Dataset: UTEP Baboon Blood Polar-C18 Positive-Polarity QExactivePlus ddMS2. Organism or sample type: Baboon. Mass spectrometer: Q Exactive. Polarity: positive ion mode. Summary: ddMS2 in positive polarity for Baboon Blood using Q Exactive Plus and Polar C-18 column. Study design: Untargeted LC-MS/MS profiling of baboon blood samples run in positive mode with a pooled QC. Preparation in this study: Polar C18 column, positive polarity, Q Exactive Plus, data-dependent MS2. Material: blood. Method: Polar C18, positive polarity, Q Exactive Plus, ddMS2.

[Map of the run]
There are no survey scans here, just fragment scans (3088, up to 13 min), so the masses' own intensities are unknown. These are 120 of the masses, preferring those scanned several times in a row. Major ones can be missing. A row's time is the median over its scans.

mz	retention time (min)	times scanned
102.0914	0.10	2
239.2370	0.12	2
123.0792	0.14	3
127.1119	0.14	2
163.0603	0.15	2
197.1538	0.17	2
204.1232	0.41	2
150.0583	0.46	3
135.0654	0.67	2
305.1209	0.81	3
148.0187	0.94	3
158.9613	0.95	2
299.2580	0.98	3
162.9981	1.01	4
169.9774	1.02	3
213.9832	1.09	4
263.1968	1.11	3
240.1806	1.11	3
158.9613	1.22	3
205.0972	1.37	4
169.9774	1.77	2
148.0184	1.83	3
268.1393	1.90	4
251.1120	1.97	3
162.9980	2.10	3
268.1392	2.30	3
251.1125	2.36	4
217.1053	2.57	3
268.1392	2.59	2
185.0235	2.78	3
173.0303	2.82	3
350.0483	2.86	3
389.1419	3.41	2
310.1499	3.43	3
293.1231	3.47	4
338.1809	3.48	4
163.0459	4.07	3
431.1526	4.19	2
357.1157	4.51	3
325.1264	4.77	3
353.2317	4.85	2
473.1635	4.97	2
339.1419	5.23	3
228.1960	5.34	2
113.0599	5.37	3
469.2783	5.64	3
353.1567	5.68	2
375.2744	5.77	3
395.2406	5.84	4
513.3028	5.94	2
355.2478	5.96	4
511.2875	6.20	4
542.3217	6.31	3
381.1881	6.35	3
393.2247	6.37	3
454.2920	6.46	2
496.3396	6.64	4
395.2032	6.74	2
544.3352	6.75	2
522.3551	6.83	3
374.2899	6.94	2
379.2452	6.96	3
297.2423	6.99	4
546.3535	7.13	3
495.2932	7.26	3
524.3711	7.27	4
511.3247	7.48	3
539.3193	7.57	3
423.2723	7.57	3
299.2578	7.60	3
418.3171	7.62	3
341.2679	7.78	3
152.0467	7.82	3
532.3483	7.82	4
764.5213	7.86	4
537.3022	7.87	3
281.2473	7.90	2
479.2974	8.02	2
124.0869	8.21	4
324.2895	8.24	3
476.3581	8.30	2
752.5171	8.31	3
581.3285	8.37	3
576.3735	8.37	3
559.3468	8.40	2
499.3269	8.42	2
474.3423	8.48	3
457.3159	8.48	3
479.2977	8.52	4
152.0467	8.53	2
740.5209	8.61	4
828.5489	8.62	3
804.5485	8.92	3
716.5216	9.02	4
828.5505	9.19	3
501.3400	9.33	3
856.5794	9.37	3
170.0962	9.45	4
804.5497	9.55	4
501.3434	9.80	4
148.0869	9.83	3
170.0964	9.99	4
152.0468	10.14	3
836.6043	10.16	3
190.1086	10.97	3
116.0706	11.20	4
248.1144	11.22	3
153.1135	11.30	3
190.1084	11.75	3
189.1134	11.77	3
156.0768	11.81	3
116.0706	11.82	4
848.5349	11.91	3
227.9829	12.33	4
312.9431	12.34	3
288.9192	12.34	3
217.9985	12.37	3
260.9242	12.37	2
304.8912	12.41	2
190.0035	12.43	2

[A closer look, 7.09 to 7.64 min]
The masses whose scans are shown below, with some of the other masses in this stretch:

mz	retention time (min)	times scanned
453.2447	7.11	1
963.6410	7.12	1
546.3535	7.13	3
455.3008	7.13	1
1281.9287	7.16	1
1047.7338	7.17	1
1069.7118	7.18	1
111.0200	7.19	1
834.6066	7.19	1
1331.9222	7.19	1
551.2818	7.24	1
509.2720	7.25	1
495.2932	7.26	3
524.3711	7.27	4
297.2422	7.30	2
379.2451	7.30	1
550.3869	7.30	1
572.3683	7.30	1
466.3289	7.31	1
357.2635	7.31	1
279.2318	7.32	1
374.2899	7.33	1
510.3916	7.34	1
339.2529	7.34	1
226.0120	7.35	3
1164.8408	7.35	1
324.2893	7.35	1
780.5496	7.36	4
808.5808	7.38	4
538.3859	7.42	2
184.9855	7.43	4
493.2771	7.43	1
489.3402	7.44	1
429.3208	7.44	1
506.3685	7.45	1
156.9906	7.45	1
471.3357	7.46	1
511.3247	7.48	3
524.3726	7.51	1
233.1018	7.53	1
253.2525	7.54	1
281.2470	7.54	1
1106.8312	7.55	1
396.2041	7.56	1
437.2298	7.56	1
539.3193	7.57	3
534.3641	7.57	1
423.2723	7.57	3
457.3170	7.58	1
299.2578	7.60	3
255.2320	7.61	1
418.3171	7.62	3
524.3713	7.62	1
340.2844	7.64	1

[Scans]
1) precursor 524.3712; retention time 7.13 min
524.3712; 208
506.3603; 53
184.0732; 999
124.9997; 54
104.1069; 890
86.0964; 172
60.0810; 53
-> Level 3: LPC 18:0 | C26H54NO7P | [M+H]+. The spectrum gives chain length, not branching or attachment site.
Assigned peaks: 524.3712 C26H55NO7P+ (precursor); 506.3603 C26H53NO6P+ (H2O lost); 184.0732 C5H15NO4P+; 124.9997 C2H6O4P+; 104.1069 C5H14NO+; 86.0964 C5H12N+; 60.0810 C3H10N+

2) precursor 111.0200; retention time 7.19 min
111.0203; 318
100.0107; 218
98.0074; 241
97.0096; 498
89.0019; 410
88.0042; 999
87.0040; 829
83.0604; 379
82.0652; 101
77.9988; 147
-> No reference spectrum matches. Formula: undetermined.

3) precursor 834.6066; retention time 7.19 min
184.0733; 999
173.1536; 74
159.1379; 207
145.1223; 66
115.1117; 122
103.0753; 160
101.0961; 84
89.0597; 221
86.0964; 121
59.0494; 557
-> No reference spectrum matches. Formula: undetermined. Small ions: 173.1536 C10H21O2+, 159.1379 C9H19O2+, 145.1223 C8H17O2+, 115.1117 C7H15O+, 103.0753 C5H11O2+, 101.0961 C6H13O+, 89.0597 C4H9O2+, 86.0964 C5H12N+, 59.0494 C3H7O+. Commonly read as 89.0597 (polyethylene glycol unit), though other structures fit.

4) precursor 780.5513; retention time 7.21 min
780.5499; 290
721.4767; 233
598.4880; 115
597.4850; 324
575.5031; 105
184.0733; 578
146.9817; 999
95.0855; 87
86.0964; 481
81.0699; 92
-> Likely formula C42H80NO8P ([M+Na]+, ion C42H80NNaO8P+).
Assigned peaks: 780.5499 C42H80NNaO8P+ (precursor); 721.4767 C39H71NaO8P+ (C3H9N lost); 146.9817 C2H5NaO4P+; 95.0855 C7H11+; 86.0964 C5H12N+; 81.0699 C6H9+

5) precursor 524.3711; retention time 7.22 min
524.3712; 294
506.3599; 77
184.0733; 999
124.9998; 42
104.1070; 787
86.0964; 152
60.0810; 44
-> LPC 18:0, C26H54NO7P, [M+H]+; lysophosphatidylcholine by its class-specific fragments. Branching and the place of the chain on the backbone are not determined.
Assigned peaks: 524.3712 C26H55NO7P+ (precursor); 506.3599 C26H53NO6P+ (H2O lost); 184.0733 C5H15NO4P+; 124.9998 C2H6O4P+; 104.1070 C5H14NO+; 86.0964 C5H12N+; 60.0810 C3H10N+

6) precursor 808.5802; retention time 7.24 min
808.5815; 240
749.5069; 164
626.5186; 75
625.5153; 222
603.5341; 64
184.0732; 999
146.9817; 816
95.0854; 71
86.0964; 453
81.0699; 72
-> Ion formula probably C44H84NNaO8P+.
Assigned peaks: 808.5815 C44H84NNaO8P+ (precursor); 749.5069 C41H75NaO8P+ (C3H9N lost); 146.9817 C2H5NaO4P+; 95.0854 C7H11+; 86.0964 C5H12N+; 81.0699 C6H9+

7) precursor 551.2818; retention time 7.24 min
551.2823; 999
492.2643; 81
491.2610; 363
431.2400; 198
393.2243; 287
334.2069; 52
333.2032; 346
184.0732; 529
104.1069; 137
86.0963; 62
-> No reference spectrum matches. Formula: undetermined. Precursor loses C2H4O2 to 491.2610. Small ions: 104.1069 C5H14NO+, 86.0963 C5H12N+. Commonly read as 104.1069 (choline), though other structures fit.

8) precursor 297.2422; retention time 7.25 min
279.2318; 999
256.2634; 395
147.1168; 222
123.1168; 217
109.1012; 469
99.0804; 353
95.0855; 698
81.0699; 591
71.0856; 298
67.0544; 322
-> Ion formula C18H33O3+; adduct and structure open.
Assigned peaks: 279.2318 C18H31O2+ (H2O lost); 147.1168 C11H15+; 123.1168 C9H15+; 109.1012 C8H13+; 99.0804 C6H11O+; 95.0855 C7H11+; 81.0699 C6H9+; 71.0856 C5H11+; 67.0544 C5H7+

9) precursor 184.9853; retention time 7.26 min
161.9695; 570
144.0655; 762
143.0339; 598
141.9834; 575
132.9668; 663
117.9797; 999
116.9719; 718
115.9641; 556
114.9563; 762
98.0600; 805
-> Likely inorganic or metal-containing ion. This scan alone may not settle the call.

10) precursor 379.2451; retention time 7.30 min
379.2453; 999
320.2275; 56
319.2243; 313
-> Likely formula C20H36O5 ([M+Na]+, ion C20H36NaO5+).
Candidates for C20H36O5 [M+Na]+, with the chance of each: 13-acetyloxy-12-hydroxyoctadec-9-enoic acid, CCCCCC(OC(C)=O)C(O)CC=CCCCCCCCC(=O)O 0.07; CCCCCCCCCCCCC(OC(C)=O)C1(O)C(O)C=CC1O 0.05; not listed 0.88
Assigned peaks: 379.2453 C20H36NaO5+ (precursor); 319.2243 C18H32NaO3+ (C2H4O2 lost)

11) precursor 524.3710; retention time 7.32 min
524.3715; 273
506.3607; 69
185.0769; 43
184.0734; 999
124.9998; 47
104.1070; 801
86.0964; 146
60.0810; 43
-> [M+H]+ of LPC 18:0, C26H54NO7P (rule-based lipid annotation).
Assigned peaks: 524.3715 C26H55NO7P+ (precursor); 506.3607 C26H53NO6P+ (H2O lost); 184.0734 C5H15NO4P+; 124.9998 C2H6O4P+; 104.1070 C5H14NO+; 86.0964 C5H12N+; 60.0810 C3H10N+

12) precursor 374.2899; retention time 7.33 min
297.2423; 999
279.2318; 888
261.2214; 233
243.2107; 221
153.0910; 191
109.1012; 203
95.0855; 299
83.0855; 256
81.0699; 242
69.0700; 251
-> Comes out with scan 10, and the two masses fit one molecule, C20H36O5, as [M+Na]+ there and [M+NH4]+ here. The ion is then C20H40NO5+.
Assigned peaks: 297.2423 C18H33O3+ (C2H7NO2 lost); 279.2318 C18H31O2+; 261.2214 C18H29O+; 243.2107 C18H27+; 153.0910 C9H13O2+; 109.1012 C8H13+; 95.0855 C7H11+; 83.0855 C6H11+; 81.0699 C6H9+; 69.0700 C5H9+

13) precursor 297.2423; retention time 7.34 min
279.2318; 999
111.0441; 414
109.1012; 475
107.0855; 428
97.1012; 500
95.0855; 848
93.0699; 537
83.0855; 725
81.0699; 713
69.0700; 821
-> Ion formula C18H33O3+; adduct and structure open.
Assigned peaks: 279.2318 C18H31O2+ (H2O lost); 111.0441 C6H7O2+; 109.1012 C8H13+; 107.0855 C8H11+; 97.1012 C7H13+; 95.0855 C7H11+; 93.0699 C7H9+; 83.0855 C6H11+; 81.0699 C6H9+; 69.0700 C5H9+

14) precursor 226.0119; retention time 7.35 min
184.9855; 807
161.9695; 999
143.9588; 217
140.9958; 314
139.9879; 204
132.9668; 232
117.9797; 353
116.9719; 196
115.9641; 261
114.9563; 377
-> Likely inorganic or metal-containing ion.

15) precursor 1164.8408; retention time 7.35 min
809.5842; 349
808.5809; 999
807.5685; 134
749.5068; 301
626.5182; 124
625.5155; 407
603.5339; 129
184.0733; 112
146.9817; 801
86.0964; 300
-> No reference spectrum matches. Formula: undetermined. Small ions: 86.0964 C5H12N+.

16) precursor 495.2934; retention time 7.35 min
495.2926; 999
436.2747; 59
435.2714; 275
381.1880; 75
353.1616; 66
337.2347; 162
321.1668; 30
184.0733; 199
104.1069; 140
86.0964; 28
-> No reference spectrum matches. Formula: undetermined. Precursor loses C2H4O2 to 435.2714. Small ions: 104.1069 C5H14NO+, 86.0964 C5H12N+. Commonly read as 104.1069 (choline), though other structures fit.

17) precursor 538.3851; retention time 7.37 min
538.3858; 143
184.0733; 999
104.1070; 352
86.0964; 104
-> LPC 19:0, C27H56NO7P, [M+H]+; lysophosphatidylcholine by its class-specific fragments.
Assigned peaks: 538.3858 C27H57NO7P+ (precursor); 184.0733 C5H15NO4P+; 104.1070 C5H14NO+; 86.0964 C5H12N+

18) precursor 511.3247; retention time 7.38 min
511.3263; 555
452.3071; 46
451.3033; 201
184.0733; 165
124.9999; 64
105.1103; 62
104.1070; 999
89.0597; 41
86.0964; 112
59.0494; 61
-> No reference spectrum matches. Formula: undetermined. Precursor loses C2H4O2 to 451.3033. Small ions: 104.1070 C5H14NO+, 86.0964 C5H12N+, 59.0494 C3H7O+. Commonly read as 104.1070 (choline), though other structures fit.

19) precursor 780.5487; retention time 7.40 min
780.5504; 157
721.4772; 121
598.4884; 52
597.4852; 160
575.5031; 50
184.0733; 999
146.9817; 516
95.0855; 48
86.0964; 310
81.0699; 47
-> Ion formula C42H80NNaO8P+; adduct and structure open.
Assigned peaks: 780.5504 C42H80NNaO8P+ (precursor); 721.4772 C39H71NaO8P+ (C3H9N lost); 146.9817 C2H5NaO4P+; 95.0855 C7H11+; 86.0964 C5H12N+; 81.0699 C6H9+

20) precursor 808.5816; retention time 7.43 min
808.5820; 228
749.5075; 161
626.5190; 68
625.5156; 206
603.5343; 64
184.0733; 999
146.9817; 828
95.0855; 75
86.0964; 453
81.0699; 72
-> Ion formula probably C44H84NNaO8P+.
Assigned peaks: 808.5820 C44H84NNaO8P+ (precursor); 749.5075 C41H75NaO8P+ (C3H9N lost); 146.9817 C2H5NaO4P+; 95.0855 C7H11+; 86.0964 C5H12N+; 81.0699 C6H9+

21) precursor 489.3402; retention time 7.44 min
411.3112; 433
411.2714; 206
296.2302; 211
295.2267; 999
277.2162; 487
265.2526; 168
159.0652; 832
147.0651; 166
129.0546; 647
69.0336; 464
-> Likely formula C26H48O8 ([M+H]+, ion C26H49O8+).
Assigned peaks: 411.3112 C24H43O5+ (C2H6O3 lost); 295.2267 C18H31O3+; 265.2526 C18H33O+; 159.0652 C7H11O4+; 147.0651 C6H11O4+; 129.0546 C6H9O3+; 69.0336 C4H5O+

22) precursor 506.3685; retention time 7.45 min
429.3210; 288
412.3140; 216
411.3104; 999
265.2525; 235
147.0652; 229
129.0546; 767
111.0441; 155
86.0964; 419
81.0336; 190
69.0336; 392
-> Appears at about the same time as scan 21, and together they fit one molecule, C26H48O8, as [M+H]+ there and [M+NH4]+ here. From this scan alone: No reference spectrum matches. Candidate ion formulas, none certain: C26H52NO8+, score 0.54. Assuming C26H52NO8+: assigned ions: 429.3210 C24H45O6+, 411.3104 C24H43O5+, 265.2525 C18H33O+, 147.0652 C6H11O4+, 129.0546 C6H9O3+, 111.0441 C6H7O2+, 81.0336 C5H5O+, 69.0336 C4H5O+.

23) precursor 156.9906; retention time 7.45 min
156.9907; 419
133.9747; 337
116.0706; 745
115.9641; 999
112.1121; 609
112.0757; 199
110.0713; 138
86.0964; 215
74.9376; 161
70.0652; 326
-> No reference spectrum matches. Formula: undetermined.

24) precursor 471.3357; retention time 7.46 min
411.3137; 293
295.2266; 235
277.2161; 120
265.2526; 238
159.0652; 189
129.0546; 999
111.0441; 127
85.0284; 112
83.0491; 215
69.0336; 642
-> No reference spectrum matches. Formula: undetermined. Precursor loses C2H4O2 to 411.3137. Small ions: 129.0546 C6H9O3+, 111.0441 C6H7O2+, 85.0284 C4H5O2+, 83.0491 C5H7O+, 69.0336 C4H5O+.

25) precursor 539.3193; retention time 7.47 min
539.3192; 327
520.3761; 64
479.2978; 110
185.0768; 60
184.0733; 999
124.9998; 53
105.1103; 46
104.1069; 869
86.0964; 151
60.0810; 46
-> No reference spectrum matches. Formula: undetermined. Precursor loses C2H4O2 to 479.2978. Small ions: 104.1069 C5H14NO+, 86.0964 C5H12N+. Commonly read as 104.1069 (choline), though other structures fit.

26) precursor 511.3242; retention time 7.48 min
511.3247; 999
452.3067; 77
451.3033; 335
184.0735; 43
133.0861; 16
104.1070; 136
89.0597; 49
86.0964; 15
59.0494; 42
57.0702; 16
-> Likely formula C26H48O8 ([M+Na]+, ion C26H48NaO8+).
Candidates for C26H48O8 [M+Na]+, with the chance of each: CCCCCCCCCCCCCC(CCC(CC(=O)OC(CO)CO)OC(C)=O)OC(C)=O 0.08; CC(=O)OC(CCCCCCCCCCCCCC(C)OC1OC(C)C(O)CC1O)CC(=O)O (in silico) 0.03; not listed 0.89
Assigned peaks: 511.3247 C26H48NaO8+ (precursor); 451.3033 C24H44NaO6+ (C2H4O2 lost); 133.0861 C6H13O3+; 89.0597 C4H9O2+; 59.0494 C3H7O+; 57.0702 C4H9+

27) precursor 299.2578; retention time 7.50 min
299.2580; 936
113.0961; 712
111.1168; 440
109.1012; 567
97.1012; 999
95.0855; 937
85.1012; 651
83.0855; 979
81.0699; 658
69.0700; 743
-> Ion formula C18H35O3+; adduct and structure open.
Assigned peaks: 299.2580 C18H35O3+ (precursor); 113.0961 C7H13O+; 111.1168 C8H15+; 109.1012 C8H13+; 97.1012 C7H13+; 95.0855 C7H11+; 85.1012 C6H13+; 83.0855 C6H11+; 81.0699 C6H9+; 69.0700 C5H9+

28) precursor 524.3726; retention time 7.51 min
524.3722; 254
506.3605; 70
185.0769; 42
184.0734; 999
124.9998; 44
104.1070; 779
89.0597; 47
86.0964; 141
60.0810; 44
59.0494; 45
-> [M+H]+ of LPC 18:0, C26H54NO7P (rule-based lipid annotation).
Assigned peaks: 524.3722 C26H55NO7P+ (precursor); 506.3605 C26H53NO6P+ (H2O lost); 184.0734 C5H15NO4P+; 124.9998 C2H6O4P+; 104.1070 C5H14NO+; 86.0964 C5H12N+; 60.0810 C3H10N+; 59.0494 C3H7O+

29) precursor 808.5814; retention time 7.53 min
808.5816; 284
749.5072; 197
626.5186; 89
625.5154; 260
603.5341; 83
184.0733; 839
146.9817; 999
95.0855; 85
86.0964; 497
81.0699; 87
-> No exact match. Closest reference: PC 34:1 ([M+Na]+ 782.5670), shifted by +26.0157 (+C2H2). Likely C44H84NO8P, observed as [M+Na]+. The formula is firmer than the structure.
Assigned peaks: 808.5816 C44H84NNaO8P+ (precursor); 749.5072 C41H75NaO8P+ (C3H9N lost); 146.9817 C2H5NaO4P+; 95.0855 C7H11+; 86.0964 C5H12N+; 81.0699 C6H9+

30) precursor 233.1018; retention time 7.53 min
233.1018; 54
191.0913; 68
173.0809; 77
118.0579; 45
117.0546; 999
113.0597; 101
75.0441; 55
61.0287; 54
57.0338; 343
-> Ion formula C10H17O6+; adduct and structure open.
Assigned peaks: 233.1018 C10H17O6+ (precursor); 191.0913 C8H15O5+ (C2H2O lost); 173.0809 C8H13O4+ (C2H4O2 lost); 117.0546 C5H9O3+; 113.0597 C6H9O2+; 75.0441 C3H7O2+; 61.0287 C2H5O2+; 57.0338 C3H5O+

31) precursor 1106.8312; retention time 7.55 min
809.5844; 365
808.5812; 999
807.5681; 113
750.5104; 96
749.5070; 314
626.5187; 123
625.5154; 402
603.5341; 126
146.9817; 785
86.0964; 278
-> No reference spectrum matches. Formula: undetermined. Small ions: 86.0964 C5H12N+.

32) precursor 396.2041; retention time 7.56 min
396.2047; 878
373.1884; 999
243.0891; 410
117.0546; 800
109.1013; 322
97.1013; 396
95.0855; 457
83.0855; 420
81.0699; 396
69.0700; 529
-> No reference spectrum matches. Formula: undetermined. Small ions: 117.0546 C5H9O3+, 109.1013 C8H13+, 97.1013 C7H13+, 95.0855 C7H11+, 83.0855 C6H11+, 81.0699 C6H9+, 69.0700 C5H9+.

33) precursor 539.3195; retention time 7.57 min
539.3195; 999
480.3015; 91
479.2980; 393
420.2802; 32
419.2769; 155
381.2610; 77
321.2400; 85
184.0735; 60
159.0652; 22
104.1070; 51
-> Likely formula C27H48O9 ([M+Na]+, ion C27H48NaO9+).
Assigned peaks: 539.3195 C27H48NaO9+ (precursor); 479.2980 C25H44NaO7+ (C2H4O2 lost); 419.2769 C23H40NaO5+; 381.2610 C20H38NaO5+; 321.2400 C18H34NaO3+; 159.0652 C7H11O4+

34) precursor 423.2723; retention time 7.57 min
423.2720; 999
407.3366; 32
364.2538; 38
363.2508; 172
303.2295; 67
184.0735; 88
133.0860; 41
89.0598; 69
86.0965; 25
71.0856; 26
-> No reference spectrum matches. Formula: undetermined. Precursor loses C2H4O2 to 363.2508. Small ions: 133.0860 C6H13O3+, 89.0598 C4H9O2+, 86.0965 C5H12N+, 71.0856 C5H11+. Commonly read as 133.0860 (polyethylene glycol unit), 89.0598 (polyethylene glycol unit), though other structures fit.

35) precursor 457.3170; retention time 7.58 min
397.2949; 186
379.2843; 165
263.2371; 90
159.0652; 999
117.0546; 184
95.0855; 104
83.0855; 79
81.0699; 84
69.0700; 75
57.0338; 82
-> Ion formula probably C25H45O7+.
Assigned peaks: 397.2949 C23H41O5+ (C2H4O2 lost); 379.2843 C23H39O4+ (C2H6O3 lost); 263.2371 C18H31O+; 159.0652 C7H11O4+; 117.0546 C5H9O3+; 95.0855 C7H11+; 83.0855 C6H11+; 81.0699 C6H9+; 69.0700 C5H9+; 57.0338 C3H5O+

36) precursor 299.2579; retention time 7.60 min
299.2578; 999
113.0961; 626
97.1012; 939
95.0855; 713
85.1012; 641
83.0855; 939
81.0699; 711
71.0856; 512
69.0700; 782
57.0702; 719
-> Ion formula C18H35O3+; adduct and structure open.
Assigned peaks: 299.2578 C18H35O3+ (precursor); 113.0961 C7H13O+; 97.1012 C7H13+; 95.0855 C7H11+; 85.1012 C6H13+; 83.0855 C6H11+; 81.0699 C6H9+; 71.0856 C5H11+; 69.0700 C5H9+; 57.0702 C4H9+

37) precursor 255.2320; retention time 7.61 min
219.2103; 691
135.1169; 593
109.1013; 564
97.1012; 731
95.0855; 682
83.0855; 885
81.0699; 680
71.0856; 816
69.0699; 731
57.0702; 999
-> Ion formula C16H31O2+; adduct and structure open.
Assigned peaks: 219.2103 C16H27+ (2 H2O lost); 135.1169 C10H15+; 109.1013 C8H13+; 97.1012 C7H13+; 95.0855 C7H11+; 83.0855 C6H11+; 81.0699 C6H9+; 71.0856 C5H11+; 69.0699 C5H9+; 57.0702 C4H9+

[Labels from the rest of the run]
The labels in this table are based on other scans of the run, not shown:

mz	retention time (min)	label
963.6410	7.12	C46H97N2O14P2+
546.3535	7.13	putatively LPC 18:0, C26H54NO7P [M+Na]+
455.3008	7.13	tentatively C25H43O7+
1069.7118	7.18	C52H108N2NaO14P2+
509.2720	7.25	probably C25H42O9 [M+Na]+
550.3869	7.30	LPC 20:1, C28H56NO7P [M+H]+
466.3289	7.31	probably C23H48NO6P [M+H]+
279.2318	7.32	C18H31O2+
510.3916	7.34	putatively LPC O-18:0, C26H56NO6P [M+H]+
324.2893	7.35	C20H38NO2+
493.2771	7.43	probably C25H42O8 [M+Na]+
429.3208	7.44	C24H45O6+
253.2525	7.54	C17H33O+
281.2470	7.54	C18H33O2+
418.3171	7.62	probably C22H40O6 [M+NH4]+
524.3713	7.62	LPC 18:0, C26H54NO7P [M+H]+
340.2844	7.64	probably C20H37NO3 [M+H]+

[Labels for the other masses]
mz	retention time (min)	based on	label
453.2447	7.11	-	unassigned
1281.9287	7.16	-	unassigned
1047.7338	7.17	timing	probably [2M+H]+ of the molecule that gives 546.3535 (putatively LPC 18:0)
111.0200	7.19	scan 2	unassigned
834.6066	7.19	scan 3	unassigned
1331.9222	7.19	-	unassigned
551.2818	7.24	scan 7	unassigned
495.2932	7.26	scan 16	unassigned
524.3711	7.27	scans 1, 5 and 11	LPC 18:0, C26H54NO7P [M+H]+
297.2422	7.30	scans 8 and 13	C18H33O3+
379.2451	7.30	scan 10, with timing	probably [M+Na]+ of the molecule that gives 374.2899 (C20H36O5)
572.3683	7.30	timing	probably [M+Na]+ of the molecule that gives 550.3869 (LPC 20:1)
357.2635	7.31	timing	probably [M+H]+ of the molecule that gives 374.2899 (C20H36O5)
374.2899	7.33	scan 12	probably C20H36O5 [M+NH4]+
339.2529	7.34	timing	probably [M+H-H2O]+ of the molecule that gives 374.2899 (C20H36O5)
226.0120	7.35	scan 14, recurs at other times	probably an inorganic or metal-containing ion (perhaps background, or a peak's tail)
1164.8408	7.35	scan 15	unassigned
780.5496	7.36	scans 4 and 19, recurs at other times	probably C42H80NO8P [M+Na]+ (perhaps background, or a peak's tail)
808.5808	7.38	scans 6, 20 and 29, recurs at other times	probably C44H84NO8P [M+Na]+ (perhaps background, or a peak's tail)
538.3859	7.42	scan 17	LPC 19:0, C27H56NO7P [M+H]+
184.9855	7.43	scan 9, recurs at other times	probably an inorganic or metal-containing ion (perhaps background, or a peak's tail)
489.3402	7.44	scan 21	probably C26H48O8 [M+H]+
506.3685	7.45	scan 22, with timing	probably [M+NH4]+ of the molecule that gives 489.3402 (C26H48O8)
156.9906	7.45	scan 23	unassigned
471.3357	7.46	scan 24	unassigned
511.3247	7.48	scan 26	probably C26H48O8 [M+Na]+
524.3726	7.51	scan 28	LPC 18:0, C26H54NO7P [M+H]+
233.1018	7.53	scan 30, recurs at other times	C10H17O6+ (perhaps background, or a peak's tail)
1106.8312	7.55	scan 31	unassigned
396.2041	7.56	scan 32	unassigned
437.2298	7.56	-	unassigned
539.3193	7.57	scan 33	probably C27H48O9 [M+Na]+
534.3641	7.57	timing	probably [M+NH4]+ of the molecule that gives 539.3193 (C27H48O9)
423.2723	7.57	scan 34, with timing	probably [M+Na]+ of the molecule that gives 418.3171 (C22H40O6)
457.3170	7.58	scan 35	tentatively C25H45O7+
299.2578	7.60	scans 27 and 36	C18H35O3+
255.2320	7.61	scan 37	C16H31O2+

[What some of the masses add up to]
- At 7.13 min, 2 masses probably come from one molecule, putatively LPC 18:0 (C26H54NO7P): 546.3535 [M+Na]+ and 1047.7338 [2M+H]+.
- At 7.30 min, 2 masses probably come from one molecule, LPC 20:1 (C28H56NO7P): 550.3869 [M+H]+ and 572.3683 [M+Na]+.
- At 7.33 min, 4 masses probably come from one molecule, C20H36O5: 374.2899 [M+NH4]+, 357.2635 [M+H]+, 379.2451 [M+Na]+ and 339.2529 [M+H-H2O]+.
- At 7.44 min, 2 masses probably come from one molecule, C26H48O8: 489.3402 [M+H]+ and 506.3685 [M+NH4]+.
- At 7.57 min, 2 masses probably come from one molecule, C27H48O9: 539.3193 [M+Na]+ and 534.3641 [M+NH4]+.
- At 7.62 min, 2 masses probably come from one molecule, C22H40O6: 418.3171 [M+NH4]+ and 423.2723 [M+Na]+.